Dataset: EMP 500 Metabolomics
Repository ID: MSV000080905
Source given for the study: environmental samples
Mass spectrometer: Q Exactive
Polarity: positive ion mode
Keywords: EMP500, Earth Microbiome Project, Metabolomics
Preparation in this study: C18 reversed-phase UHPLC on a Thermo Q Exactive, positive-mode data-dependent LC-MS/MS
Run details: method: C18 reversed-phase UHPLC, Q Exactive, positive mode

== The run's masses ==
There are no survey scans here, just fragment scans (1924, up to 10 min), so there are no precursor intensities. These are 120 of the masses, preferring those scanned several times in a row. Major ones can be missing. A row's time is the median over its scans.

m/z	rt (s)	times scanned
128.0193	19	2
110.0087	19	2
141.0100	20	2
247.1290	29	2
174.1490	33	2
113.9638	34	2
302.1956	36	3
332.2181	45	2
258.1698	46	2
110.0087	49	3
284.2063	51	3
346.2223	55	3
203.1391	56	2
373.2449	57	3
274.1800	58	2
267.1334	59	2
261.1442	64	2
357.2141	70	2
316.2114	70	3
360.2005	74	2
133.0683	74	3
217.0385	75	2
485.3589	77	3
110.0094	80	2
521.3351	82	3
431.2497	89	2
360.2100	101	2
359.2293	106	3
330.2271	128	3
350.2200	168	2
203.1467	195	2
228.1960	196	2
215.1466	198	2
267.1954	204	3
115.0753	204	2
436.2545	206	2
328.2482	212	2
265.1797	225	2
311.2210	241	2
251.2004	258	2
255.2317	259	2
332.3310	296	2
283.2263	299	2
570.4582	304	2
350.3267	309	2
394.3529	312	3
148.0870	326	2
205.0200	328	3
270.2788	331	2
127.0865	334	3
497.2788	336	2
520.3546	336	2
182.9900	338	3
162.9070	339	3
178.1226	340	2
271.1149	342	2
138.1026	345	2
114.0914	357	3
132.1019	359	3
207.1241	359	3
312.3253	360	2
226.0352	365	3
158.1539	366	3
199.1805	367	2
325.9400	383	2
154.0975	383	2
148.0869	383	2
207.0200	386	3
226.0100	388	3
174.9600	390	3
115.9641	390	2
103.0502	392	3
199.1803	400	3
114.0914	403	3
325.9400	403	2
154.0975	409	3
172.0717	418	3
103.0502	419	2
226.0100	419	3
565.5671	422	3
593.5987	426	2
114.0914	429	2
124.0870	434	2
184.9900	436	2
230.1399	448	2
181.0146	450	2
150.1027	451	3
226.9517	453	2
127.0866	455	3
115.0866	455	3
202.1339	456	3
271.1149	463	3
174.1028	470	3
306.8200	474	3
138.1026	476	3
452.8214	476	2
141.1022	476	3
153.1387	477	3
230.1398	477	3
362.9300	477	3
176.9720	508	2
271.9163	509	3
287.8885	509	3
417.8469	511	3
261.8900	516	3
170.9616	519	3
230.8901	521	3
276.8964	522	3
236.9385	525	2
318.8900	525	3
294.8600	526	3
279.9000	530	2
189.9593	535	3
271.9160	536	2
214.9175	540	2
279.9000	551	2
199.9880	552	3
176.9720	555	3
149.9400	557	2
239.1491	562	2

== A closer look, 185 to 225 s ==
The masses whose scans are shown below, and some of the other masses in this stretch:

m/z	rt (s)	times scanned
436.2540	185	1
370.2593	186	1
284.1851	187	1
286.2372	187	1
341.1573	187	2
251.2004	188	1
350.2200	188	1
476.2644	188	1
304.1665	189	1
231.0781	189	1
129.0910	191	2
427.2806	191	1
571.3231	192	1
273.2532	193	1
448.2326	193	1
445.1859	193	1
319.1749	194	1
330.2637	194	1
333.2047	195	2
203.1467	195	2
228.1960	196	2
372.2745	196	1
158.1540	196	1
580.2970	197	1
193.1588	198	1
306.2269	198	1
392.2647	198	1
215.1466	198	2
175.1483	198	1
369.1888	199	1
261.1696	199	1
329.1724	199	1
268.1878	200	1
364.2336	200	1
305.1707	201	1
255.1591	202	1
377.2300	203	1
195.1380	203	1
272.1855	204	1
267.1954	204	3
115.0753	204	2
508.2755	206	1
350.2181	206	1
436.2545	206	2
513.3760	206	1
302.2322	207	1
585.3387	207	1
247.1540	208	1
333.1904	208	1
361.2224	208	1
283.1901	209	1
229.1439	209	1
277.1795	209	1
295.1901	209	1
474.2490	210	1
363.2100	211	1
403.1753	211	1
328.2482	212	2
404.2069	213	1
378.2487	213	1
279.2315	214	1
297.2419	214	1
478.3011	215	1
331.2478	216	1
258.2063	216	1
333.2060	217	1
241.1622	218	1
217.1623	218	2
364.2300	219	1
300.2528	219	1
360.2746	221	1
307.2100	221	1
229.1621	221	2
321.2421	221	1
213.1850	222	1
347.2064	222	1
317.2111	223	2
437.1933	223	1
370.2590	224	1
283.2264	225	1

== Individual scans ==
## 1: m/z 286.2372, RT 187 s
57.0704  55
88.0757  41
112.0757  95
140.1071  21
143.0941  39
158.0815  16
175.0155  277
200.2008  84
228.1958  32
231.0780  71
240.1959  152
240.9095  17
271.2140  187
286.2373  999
Ion formula probably C16H32NO3+.
Peak formulas, by exact mass: 57.0704 C4H9+ | 88.0757 C4H10NO+ | 112.0757 C6H10NO+ | 140.1071 C8H14NO+ | 158.0815 C7H12NO3+ | 200.2008 C12H26NO+ loss of C4H6O2 | 228.1958 C13H26NO2+ loss of C3H6O | 240.1959 C14H26NO2+ loss of C2H6O | 286.2373 precursor

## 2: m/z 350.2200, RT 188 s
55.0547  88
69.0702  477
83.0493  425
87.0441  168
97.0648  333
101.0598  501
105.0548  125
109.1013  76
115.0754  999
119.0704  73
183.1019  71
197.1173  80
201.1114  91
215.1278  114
Likely formula C16H28O7 ([M+NH4]+, ion C16H32NO7+).
Peak formulas, by exact mass: 55.0547 C4H7+ | 69.0702 C5H9+ | 83.0493 C5H7O+ | 87.0441 C4H7O2+ | 97.0648 C6H9O+ | 101.0598 C5H9O2+ | 105.0548 C4H9O3+ | 109.1013 C8H13+ | 115.0754 C6H11O2+ | 119.0704 C5H11O3+ | 183.1019 C10H15O3+ | 201.1114 C10H17O4+ | 215.1278 C11H19O4+

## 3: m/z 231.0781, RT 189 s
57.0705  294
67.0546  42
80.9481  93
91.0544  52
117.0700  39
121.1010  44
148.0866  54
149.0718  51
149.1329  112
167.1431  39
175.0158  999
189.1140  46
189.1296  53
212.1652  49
Likely formula C10H15O4P ([M+H]+, ion C10H16O4P+).
Peak formulas, by exact mass: 57.0705 C4H9+ | 67.0546 C5H7+ | 91.0544 C7H7+ | 121.1010 C9H13+ | 175.0158 C6H8O4P+ loss of C4H8
Chance of each structure for C10H15O4P [M+H]+: (4-tert-butylphenyl) dihydrogen phosphate, CC(C)(C)c1ccc(OP(=O)(O)O)cc1 0.10 | something else 0.90

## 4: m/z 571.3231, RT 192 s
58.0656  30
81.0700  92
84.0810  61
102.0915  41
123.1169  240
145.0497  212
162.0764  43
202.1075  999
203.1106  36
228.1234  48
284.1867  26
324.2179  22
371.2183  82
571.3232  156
Low-mass fragments fit 123.1169 C9H15+, 84.0810 C5H10N+, 81.0700 C6H9+. Formula candidates: C28H47N2O10+, score 0.15.

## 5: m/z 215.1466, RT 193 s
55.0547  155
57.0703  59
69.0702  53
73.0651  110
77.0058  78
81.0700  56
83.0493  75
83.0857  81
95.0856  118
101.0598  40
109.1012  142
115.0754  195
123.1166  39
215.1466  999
Ion formula probably C12H23OS+. This scan alone may not settle the call.
Peak formulas, by exact mass: 55.0547 C4H7+ | 57.0703 C4H9+ | 69.0702 C5H9+ | 73.0651 C4H9O+ | 77.0058 C2H5OS+ | 81.0700 C6H9+ | 83.0493 C5H7O+ | 83.0857 C6H11+ | 95.0856 C7H11+ | 109.1012 C8H13+ | 123.1166 C9H15+ loss of C3H8OS | 215.1466 precursor

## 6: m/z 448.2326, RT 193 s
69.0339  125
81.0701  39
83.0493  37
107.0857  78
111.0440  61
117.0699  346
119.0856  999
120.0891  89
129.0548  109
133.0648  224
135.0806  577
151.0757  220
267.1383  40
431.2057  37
Likely formula C24H30O7 ([M+NH4]+, ion C24H34NO7+).
Peak formulas, by exact mass: 69.0339 C4H5O+ | 107.0857 C8H11+ | 111.0440 C6H7O2+ | 117.0699 C9H9+ | 119.0856 C9H11+ | 129.0548 C6H9O3+ | 133.0648 C9H9O+ | 135.0806 C9H11O+ | 151.0757 C9H11O2+

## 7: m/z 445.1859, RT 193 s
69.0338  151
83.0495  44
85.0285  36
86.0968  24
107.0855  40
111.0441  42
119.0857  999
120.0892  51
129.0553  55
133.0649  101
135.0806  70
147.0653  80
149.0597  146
Likely formula C24H28O8 ([M+H]+, ion C24H29O8+).
Peak formulas, by exact mass: 69.0338 C4H5O+ | 83.0495 C5H7O+ | 107.0855 C8H11+ | 111.0441 C6H7O2+ | 119.0857 C9H11+ | 129.0553 C6H9O3+ | 133.0649 C9H9O+ | 135.0806 C9H11O+ | 147.0653 C6H11O4+ | 149.0597 C9H9O2+

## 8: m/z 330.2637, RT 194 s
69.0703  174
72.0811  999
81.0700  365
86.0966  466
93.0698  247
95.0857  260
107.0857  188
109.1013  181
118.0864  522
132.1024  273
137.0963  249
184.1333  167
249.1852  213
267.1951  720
[M+H]+ of C18H35NO4; probably 3-hydroxytridecanoyl 2-aminopentanoic acid, CCCCCCCCCCC(O)CC(=O)NC(CCC)C(=O)O or a near isomer.
Peak formulas, by exact mass: 69.0703 C5H9+ | 72.0811 C4H10N+ | 81.0700 C6H9+ | 86.0966 C5H12N+ | 93.0698 C7H9+ | 95.0857 C7H11+ | 107.0857 C8H11+ | 109.1013 C8H13+ | 118.0864 C5H12NO2+ | 132.1024 C6H14NO2+ | 137.0963 C9H13O+ | 184.1333 C10H18NO2+ | 249.1852 C16H25O2+ | 267.1951 C16H27O3+
Chance of each structure for C18H35NO4 [M+H]+: 3-hydroxytridecanoyl 2-aminopentanoic acid, CCCCCCCCCCC(O)CC(=O)NC(CCC)C(=O)O 0.23 | 3-hydroxylauroyl leucine, CCCCCCCCCC(O)CC(=O)NC(CC(C)C)C(=O)O (in silico) 0.03 | something else 0.74

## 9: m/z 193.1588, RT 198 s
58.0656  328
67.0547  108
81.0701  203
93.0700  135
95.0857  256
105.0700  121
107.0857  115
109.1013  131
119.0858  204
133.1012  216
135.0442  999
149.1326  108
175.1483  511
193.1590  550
Likely formula C13H20O ([M+H]+, ion C13H21O+).
Peak formulas, by exact mass: 67.0547 C5H7+ | 81.0701 C6H9+ | 93.0700 C7H9+ | 95.0857 C7H11+ loss of C6H10O | 105.0700 C8H9+ loss of C5H12O | 107.0857 C8H11+ loss of C5H10O | 109.1013 C8H13+ loss of C5H8O | 119.0858 C9H11+ loss of C4H10O | 133.1012 C10H13+ loss of C3H8O | 149.1326 C11H17+ loss of C2H4O | 175.1483 C13H19+ loss of H2O | 193.1590 precursor

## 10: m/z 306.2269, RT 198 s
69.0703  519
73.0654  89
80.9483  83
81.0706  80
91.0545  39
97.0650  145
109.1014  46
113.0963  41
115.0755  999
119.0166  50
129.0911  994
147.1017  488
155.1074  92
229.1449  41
Ion formula probably C15H32NO5+.
Peak formulas, by exact mass: 69.0703 C5H9+ | 73.0654 C4H9O+ | 81.0706 C6H9+ | 97.0650 C6H9O+ | 109.1014 C8H13+ | 113.0963 C7H13O+ | 115.0755 C6H11O2+ | 129.0911 C7H13O2+ | 147.1017 C7H15O3+ | 155.1074 C9H15O2+ | 229.1449 C12H21O4+

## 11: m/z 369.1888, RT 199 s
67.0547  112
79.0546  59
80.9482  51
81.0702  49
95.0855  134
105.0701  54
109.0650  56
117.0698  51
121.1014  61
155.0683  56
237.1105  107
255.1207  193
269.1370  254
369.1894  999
Likely formula C17H30O7 ([M+Na]+, ion C17H30NaO7+). This scan alone may not settle the call.
Peak formulas, by exact mass: 67.0547 C5H7+ | 79.0546 C6H7+ | 81.0702 C6H9+ | 95.0855 C7H11+ | 105.0701 C8H9+ | 109.0650 C7H9O+ | 117.0698 C9H9+ | 121.1014 C9H13+ | 155.0683 C6H12NaO3+ | 237.1105 C11H18NaO4+ | 255.1207 C11H20NaO5+ | 369.1894 precursor

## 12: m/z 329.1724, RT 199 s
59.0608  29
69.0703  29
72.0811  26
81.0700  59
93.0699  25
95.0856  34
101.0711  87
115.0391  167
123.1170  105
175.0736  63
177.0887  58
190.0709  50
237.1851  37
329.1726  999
Ion formula probably C20H25O4+. This scan alone may not settle the call.
Peak formulas, by exact mass: 69.0703 C5H9+ | 81.0700 C6H9+ | 93.0699 C7H9+ | 95.0856 C7H11+ | 115.0391 C5H7O3+ | 123.1170 C9H15+ | 329.1726 precursor
Chance of each structure for C20H24O4 [M+H]+: Crocetin, CC(C=CC=C(C)C(=O)O)=CC=CC=C(C)C=CC=C(C)C(=O)O 0.11 | something else 0.89

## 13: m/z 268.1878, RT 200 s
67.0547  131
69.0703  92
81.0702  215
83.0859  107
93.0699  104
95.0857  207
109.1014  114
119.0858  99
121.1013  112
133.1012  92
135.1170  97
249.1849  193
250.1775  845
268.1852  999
Precursor loses H2O to 250.1775. Low-mass fragments fit 83.0859 C6H11+, 69.0703 C5H9+, 67.0547 C5H7+. Formula candidates: C10H26N3O5+, score 0.34.

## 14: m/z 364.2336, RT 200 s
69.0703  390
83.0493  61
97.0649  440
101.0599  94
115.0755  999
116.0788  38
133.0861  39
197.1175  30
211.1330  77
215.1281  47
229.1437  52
Appears at about the same time as scan 11, and together they fit one molecule, C17H30O7, as [M+Na]+ there and [M+NH4]+ here. That would make the ion C17H34NO7+.
Peak formulas, by exact mass: 69.0703 C5H9+ | 83.0493 C5H7O+ | 97.0649 C6H9O+ | 101.0599 C5H9O2+ | 115.0755 C6H11O2+ | 215.1281 C11H19O4+ | 229.1437 C12H21O4+

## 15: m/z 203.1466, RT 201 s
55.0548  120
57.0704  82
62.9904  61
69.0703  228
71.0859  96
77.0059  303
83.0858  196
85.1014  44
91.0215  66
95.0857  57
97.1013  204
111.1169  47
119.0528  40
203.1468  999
Likely formula C11H22OS ([M+H]+, ion C11H23OS+).
Peak formulas, by exact mass: 55.0548 C4H7+ | 57.0704 C4H9+ | 62.9904 CH3OS+ | 69.0703 C5H9+ | 71.0859 C5H11+ | 77.0059 C2H5OS+ | 83.0858 C6H11+ | 85.1014 C6H13+ | 91.0215 C3H7OS+ | 95.0857 C7H11+ | 97.1013 C7H13+ | 111.1169 C8H15+ loss of C3H8OS | 119.0528 C5H11OS+ loss of C6H12 | 203.1468 precursor

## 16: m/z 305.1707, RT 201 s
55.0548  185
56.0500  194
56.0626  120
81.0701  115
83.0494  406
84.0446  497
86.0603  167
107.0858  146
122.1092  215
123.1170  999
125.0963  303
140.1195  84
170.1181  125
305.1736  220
Low-mass fragments fit 170.1181 C9H16NO2+, 123.1170 C9H15+, 107.0858 C8H11+, 86.0603 C4H8NO+, 84.0446 C4H6NO+, 81.0701 C6H9+, 56.0500 C3H6N+, 55.0548 C4H7+. Commonly read as 84.0446 (glutamate or glutamine fragment), though other structures fit. Formula candidates: C13H25N2O6+, score 0.42.

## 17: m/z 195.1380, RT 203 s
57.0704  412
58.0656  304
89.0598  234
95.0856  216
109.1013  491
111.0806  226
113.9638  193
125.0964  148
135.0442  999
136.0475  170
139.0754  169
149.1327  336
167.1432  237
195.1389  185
The ion is C12H19O2+.
Peak formulas, by exact mass: 57.0704 C4H9+ | 95.0856 C7H11+ | 109.1013 C8H13+ loss of C4H6O2 | 111.0806 C7H11O+ loss of C5H8O | 125.0964 C8H13O+ loss of C4H6O | 139.0754 C8H11O2+ loss of C4H8 | 149.1327 C11H17+ loss of CH2O2 | 167.1432 C11H19O+ loss of CO | 195.1389 precursor

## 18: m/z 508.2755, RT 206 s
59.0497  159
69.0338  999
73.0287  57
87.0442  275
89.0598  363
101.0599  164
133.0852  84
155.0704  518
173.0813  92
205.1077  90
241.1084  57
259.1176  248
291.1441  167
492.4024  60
Ion formula probably C23H42NO11+.
Peak formulas, by exact mass: 59.0497 C3H7O+ | 69.0338 C4H5O+ | 73.0287 C3H5O2+ | 87.0442 C4H7O2+ | 89.0598 C4H9O2+ | 101.0599 C5H9O2+ | 133.0852 C6H13O3+ | 155.0704 C8H11O3+ | 173.0813 C8H13O4+ | 205.1077 C9H17O5+ | 241.1084 C12H17O5+ | 259.1176 C12H19O6+ | 291.1441 C13H23O7+
Chance of each structure for C23H38O11 [M+NH4]+: CCOC(=O)CC(C)OC(=O)CC(C)OC(=O)CC(C)OC(=O)CC(C)OC(=O)CC(C)OC (in silico) 0.13 | something else 0.87

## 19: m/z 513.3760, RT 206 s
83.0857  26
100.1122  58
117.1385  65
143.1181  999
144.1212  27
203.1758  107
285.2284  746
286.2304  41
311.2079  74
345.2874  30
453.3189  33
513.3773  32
Ion formula probably C25H49N6O5+. Another ion of the same compound would help confirm this.
Peak formulas, by exact mass: 100.1122 C6H14N+ | 117.1385 C6H17N2+ | 143.1181 C7H15N2O+ | 203.1758 C10H23N2O2+ | 285.2284 C14H29N4O2+ | 311.2079 C15H27N4O3+ | 513.3773 precursor

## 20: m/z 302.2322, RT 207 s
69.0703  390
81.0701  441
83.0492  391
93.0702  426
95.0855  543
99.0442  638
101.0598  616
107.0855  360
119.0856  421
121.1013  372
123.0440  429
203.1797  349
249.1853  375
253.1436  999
The ion is C16H32NO4+. This scan alone may not settle the call.
Peak formulas, by exact mass: 69.0703 C5H9+ | 81.0701 C6H9+ | 83.0492 C5H7O+ | 93.0702 C7H9+ | 95.0855 C7H11+ | 99.0442 C5H7O2+ | 101.0598 C5H9O2+ | 107.0855 C8H11+ | 119.0856 C9H11+ | 121.1013 C9H13+ | 123.0440 C7H7O2+ | 203.1797 C15H23+ | 249.1853 C16H25O2+ loss of 2 H2O + NH3

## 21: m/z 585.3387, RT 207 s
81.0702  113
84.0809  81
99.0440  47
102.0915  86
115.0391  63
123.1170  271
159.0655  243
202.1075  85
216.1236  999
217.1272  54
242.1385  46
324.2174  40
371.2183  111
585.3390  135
Ion formula probably C29H49N2O10+.
Peak formulas, by exact mass: 81.0702 C6H9+ | 84.0809 C5H10N+ | 99.0440 C5H7O2+ | 102.0915 C5H12NO+ | 115.0391 C5H7O3+ | 123.1170 C9H15+ | 159.0655 C7H11O4+ | 202.1075 C9H16NO4+ | 216.1236 C10H18NO4+ | 242.1385 C12H20NO4+ | 371.2183 C18H31N2O6+ | 585.3390 precursor

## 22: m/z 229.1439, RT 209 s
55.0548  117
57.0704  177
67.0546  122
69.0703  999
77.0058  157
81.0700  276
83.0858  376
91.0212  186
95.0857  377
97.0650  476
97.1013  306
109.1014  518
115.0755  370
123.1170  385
The ion is C12H21O4+. This scan alone may not settle the call.
Peak formulas, by exact mass: 55.0548 C4H7+ | 57.0704 C4H9+ | 67.0546 C5H7+ | 69.0703 C5H9+ | 81.0700 C6H9+ | 83.0858 C6H11+ | 95.0857 C7H11+ | 97.0650 C6H9O+ | 97.1013 C7H13+ | 109.1014 C8H13+ | 115.0755 C6H11O2+ | 123.1170 C9H15+

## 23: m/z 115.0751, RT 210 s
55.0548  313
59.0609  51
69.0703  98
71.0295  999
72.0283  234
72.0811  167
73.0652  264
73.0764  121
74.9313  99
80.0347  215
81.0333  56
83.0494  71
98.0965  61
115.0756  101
Likely formula C6H10O2 ([M+H]+, ion C6H11O2+).

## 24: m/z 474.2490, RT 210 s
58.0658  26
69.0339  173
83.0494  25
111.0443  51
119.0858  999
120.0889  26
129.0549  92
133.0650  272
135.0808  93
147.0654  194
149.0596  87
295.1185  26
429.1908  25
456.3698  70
Low-mass fragments fit 119.0858 C9H11+, 69.0339 C4H5O+. Formula candidates: C26H36NO7+, score 0.47.

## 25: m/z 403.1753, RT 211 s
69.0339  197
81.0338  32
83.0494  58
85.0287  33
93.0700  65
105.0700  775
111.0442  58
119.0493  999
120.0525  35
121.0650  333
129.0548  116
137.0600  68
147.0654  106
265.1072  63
Likely formula C22H26O7 ([M+H]+, ion C22H27O7+).
Peak formulas, by exact mass: 69.0339 C4H5O+ | 83.0494 C5H7O+ | 93.0700 C7H9+ | 105.0700 C8H9+ | 111.0442 C6H7O2+ | 119.0493 C8H7O+ | 121.0650 C8H9O+ | 129.0548 C6H9O3+ | 137.0600 C8H9O2+ | 147.0654 C6H11O4+ | 265.1072 C14H17O5+
Chance of each structure for C22H26O7 [M+H]+: Cc1ccc(C2OC3COC(c4ccc(CO)cc4)OC3C(C(O)CO)O2)cc1 (in silico) 0.15 | something else 0.85

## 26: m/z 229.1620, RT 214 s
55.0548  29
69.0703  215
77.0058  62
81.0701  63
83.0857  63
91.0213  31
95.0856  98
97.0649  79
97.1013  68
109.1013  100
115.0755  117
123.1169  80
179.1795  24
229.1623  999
Likely formula C13H24OS ([M+H]+, ion C13H25OS+). This scan alone may not settle the call.
Peak formulas, by exact mass: 55.0548 C4H7+ | 69.0703 C5H9+ | 77.0058 C2H5OS+ | 81.0701 C6H9+ | 83.0857 C6H11+ | 91.0213 C3H7OS+ | 95.0856 C7H11+ | 97.0649 C6H9O+ | 97.1013 C7H13+ | 109.1013 C8H13+ | 123.1169 C9H15+ | 179.1795 C13H23+ loss of H2OS | 229.1623 precursor

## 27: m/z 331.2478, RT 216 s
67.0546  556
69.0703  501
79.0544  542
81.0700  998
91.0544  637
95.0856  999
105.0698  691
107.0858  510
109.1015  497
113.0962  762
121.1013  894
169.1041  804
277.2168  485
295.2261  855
Ion formula probably C18H35O5+.
Peak formulas, by exact mass: 67.0546 C5H7+ | 69.0703 C5H9+ | 79.0544 C6H7+ | 81.0700 C6H9+ | 91.0544 C7H7+ | 95.0856 C7H11+ | 105.0698 C8H9+ | 107.0858 C8H11+ | 109.1015 C8H13+ | 113.0962 C7H13O+ | 121.1013 C9H13+ | 277.2168 C18H29O2+ loss of 3 H2O | 295.2261 C18H31O3+ loss of 2 H2O

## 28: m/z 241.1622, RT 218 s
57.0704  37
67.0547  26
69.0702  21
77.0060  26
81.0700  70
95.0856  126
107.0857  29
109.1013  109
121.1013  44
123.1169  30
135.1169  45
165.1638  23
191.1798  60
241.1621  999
Likely formula C14H24OS ([M+H]+, ion C14H25OS+).
Peak formulas, by exact mass: 57.0704 C4H9+ | 67.0547 C5H7+ | 69.0702 C5H9+ | 77.0060 C2H5OS+ | 81.0700 C6H9+ | 95.0856 C7H11+ | 107.0857 C8H11+ | 109.1013 C8H13+ | 121.1013 C9H13+ | 123.1169 C9H15+ | 135.1169 C10H15+ | 165.1638 C12H21+ loss of C2H4OS | 191.1798 C14H23+ loss of H2OS | 241.1621 precursor

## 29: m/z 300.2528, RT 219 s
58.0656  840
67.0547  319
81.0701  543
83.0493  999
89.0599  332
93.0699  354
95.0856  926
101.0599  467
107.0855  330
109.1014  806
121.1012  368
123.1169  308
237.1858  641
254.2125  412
Ion formula probably C17H34NO3+.
Peak formulas, by exact mass: 58.0656 C3H8N+ | 67.0547 C5H7+ | 81.0701 C6H9+ | 83.0493 C5H7O+ | 93.0699 C7H9+ | 95.0856 C7H11+ | 101.0599 C5H9O2+ | 107.0855 C8H11+ | 109.1014 C8H13+ | 121.1012 C9H13+ | 123.1169 C9H15+ | 237.1858 C15H25O2+ | 254.2125 C15H28NO2+ loss of C2H6O

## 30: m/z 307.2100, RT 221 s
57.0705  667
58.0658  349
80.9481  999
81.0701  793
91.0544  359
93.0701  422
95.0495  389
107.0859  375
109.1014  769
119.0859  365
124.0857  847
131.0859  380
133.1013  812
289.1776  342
Low-mass fragments fit 133.1013 C10H13+, 131.0859 C10H11+, 119.0859 C9H11+, 109.1014 C8H13+, 107.0859 C8H11+, 95.0495 C6H7O+, 93.0701 C7H9+, 91.0544 C7H7+, 81.0701 C6H9+, 58.0658 C3H8N+, 57.0705 C4H9+. Commonly read as 91.0544 (benzyl or tropylium), though other structures fit.

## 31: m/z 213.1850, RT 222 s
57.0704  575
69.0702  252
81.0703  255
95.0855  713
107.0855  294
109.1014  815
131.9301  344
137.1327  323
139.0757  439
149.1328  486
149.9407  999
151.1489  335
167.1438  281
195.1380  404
Likely formula C13H24O2 ([M+H]+, ion C13H25O2+).
Peak formulas, by exact mass: 57.0704 C4H9+ | 69.0702 C5H9+ | 81.0703 C6H9+ | 95.0855 C7H11+ | 107.0855 C8H11+ | 109.1014 C8H13+ | 137.1327 C10H17+ loss of C3H8O2 | 149.1328 C11H17+ | 151.1489 C11H19+ loss of C2H6O2 | 167.1438 C11H19O+ loss of C2H6O

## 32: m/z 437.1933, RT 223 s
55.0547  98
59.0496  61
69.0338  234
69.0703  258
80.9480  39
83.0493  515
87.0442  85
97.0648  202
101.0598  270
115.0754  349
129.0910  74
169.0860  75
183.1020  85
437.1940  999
Ion formula probably C24H30NaO6+. This scan alone may not settle the call.
Peak formulas, by exact mass: 55.0547 C4H7+ | 59.0496 C3H7O+ | 69.0338 C4H5O+ | 69.0703 C5H9+ | 83.0493 C5H7O+ | 87.0442 C4H7O2+ | 97.0648 C6H9O+ | 101.0598 C5H9O2+ | 115.0754 C6H11O2+ | 129.0910 C7H13O2+ | 169.0860 C9H13O3+ | 183.1020 C10H15O3+ | 437.1940 precursor
Chance of each structure for C24H30O6 [M+Na]+: Eplerenone, COC(=O)C1CC2=CC(=O)CCC2(C)C23OC2CC2(C)C(CCC24CCC(=O)O4)C13 0.24 | Dimethyldibenzylidene sorbitol, Cc1ccc(C2OC3COC(c4ccc(C)c(C)c4)OC3C(C(O)CO)O2)cc1C 0.04 | something else 0.72

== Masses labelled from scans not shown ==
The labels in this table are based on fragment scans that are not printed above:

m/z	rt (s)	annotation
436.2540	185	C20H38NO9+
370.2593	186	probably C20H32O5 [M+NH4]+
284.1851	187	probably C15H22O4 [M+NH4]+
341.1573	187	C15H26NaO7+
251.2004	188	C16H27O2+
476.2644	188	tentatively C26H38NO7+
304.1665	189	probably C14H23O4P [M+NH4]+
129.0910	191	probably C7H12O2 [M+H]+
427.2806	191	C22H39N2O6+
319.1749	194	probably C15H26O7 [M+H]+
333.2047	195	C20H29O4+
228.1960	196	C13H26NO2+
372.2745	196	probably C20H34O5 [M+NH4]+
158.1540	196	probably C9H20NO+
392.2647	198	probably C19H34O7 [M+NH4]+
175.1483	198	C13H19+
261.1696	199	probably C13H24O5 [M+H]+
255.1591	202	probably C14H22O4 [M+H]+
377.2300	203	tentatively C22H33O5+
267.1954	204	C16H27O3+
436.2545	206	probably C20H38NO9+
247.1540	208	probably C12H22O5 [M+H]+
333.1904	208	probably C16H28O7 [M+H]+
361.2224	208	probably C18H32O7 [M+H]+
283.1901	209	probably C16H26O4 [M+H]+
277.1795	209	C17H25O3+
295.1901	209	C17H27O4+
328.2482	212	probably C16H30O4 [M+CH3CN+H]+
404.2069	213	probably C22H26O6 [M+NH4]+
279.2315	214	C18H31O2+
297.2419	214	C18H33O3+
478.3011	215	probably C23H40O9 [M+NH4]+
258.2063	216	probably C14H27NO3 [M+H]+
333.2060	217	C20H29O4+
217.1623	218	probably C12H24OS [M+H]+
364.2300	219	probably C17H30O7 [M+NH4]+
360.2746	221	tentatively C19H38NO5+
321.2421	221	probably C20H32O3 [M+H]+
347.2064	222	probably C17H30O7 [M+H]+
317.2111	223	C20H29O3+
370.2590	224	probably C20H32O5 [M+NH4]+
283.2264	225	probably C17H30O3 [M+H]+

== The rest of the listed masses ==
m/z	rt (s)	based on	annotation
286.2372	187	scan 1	tentatively C16H32NO3+
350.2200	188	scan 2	probably C16H28O7 [M+NH4]+
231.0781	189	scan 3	probably C10H15O4P [M+H]+
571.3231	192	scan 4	unlabelled
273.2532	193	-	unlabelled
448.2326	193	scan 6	probably C24H30O7 [M+NH4]+
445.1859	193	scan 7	probably C24H28O8 [M+H]+
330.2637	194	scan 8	likely 3-hydroxytridecanoyl 2-aminopentanoic acid or an isomer, C18H35NO4 [M+H]+
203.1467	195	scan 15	probably C11H22OS [M+H]+
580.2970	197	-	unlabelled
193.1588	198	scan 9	probably C13H20O [M+H]+
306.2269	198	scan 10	tentatively C15H32NO5+
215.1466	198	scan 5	tentatively C12H23OS+
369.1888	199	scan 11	probably C17H30O7 [M+Na]+
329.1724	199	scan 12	tentatively C20H25O4+
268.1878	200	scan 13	unlabelled
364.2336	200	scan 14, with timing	probably [M+NH4]+ of the molecule that gives 369.1888 (C17H30O7)
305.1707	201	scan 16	unlabelled
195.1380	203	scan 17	C12H19O2+
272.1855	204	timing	probably [M+NH4]+ of the molecule that gives 255.1591 (C14H22O4)
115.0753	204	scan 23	probably C6H10O2 [M+H]+
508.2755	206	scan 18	tentatively C23H42NO11+
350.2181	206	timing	probably [M+NH4]+ of the molecule that gives 333.1904 (C16H28O7)
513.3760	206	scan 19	tentatively C25H49N6O5+
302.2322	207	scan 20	probably C16H32NO4+
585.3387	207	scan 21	tentatively C29H49N2O10+
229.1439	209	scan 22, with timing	probably [2M+H]+ of the molecule that gives 115.0753 (C6H10O2)
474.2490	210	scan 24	unlabelled
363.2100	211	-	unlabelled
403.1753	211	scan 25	probably C22H26O7 [M+H]+
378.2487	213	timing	probably [M+NH4]+ of the molecule that gives 361.2224 (C18H32O7)
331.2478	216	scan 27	tentatively C18H35O5+
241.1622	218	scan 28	probably C14H24OS [M+H]+
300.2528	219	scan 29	tentatively C17H34NO3+
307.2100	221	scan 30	unlabelled
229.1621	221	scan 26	probably C13H24OS [M+H]+
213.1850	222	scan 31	probably C13H24O2 [M+H]+
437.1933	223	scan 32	tentatively C24H30NaO6+

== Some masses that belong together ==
- At 199 s, 2 masses probably come from one molecule, C17H30O7: 369.1888 [M+Na]+ and 364.2336 [M+NH4]+.
- At 202 s, 2 masses probably come from one molecule, C14H22O4: 255.1591 [M+H]+ and 272.1855 [M+NH4]+.
- At 204 s, 2 masses probably come from one molecule, C6H10O2: 115.0753 [M+H]+ and 229.1439 [2M+H]+.
- At 208 s, 2 masses probably come from one molecule, C16H28O7: 333.1904 [M+H]+ and 350.2181 [M+NH4]+.
- At 208 s, 2 masses probably come from one molecule, C18H32O7: 361.2224 [M+H]+ and 378.2487 [M+NH4]+.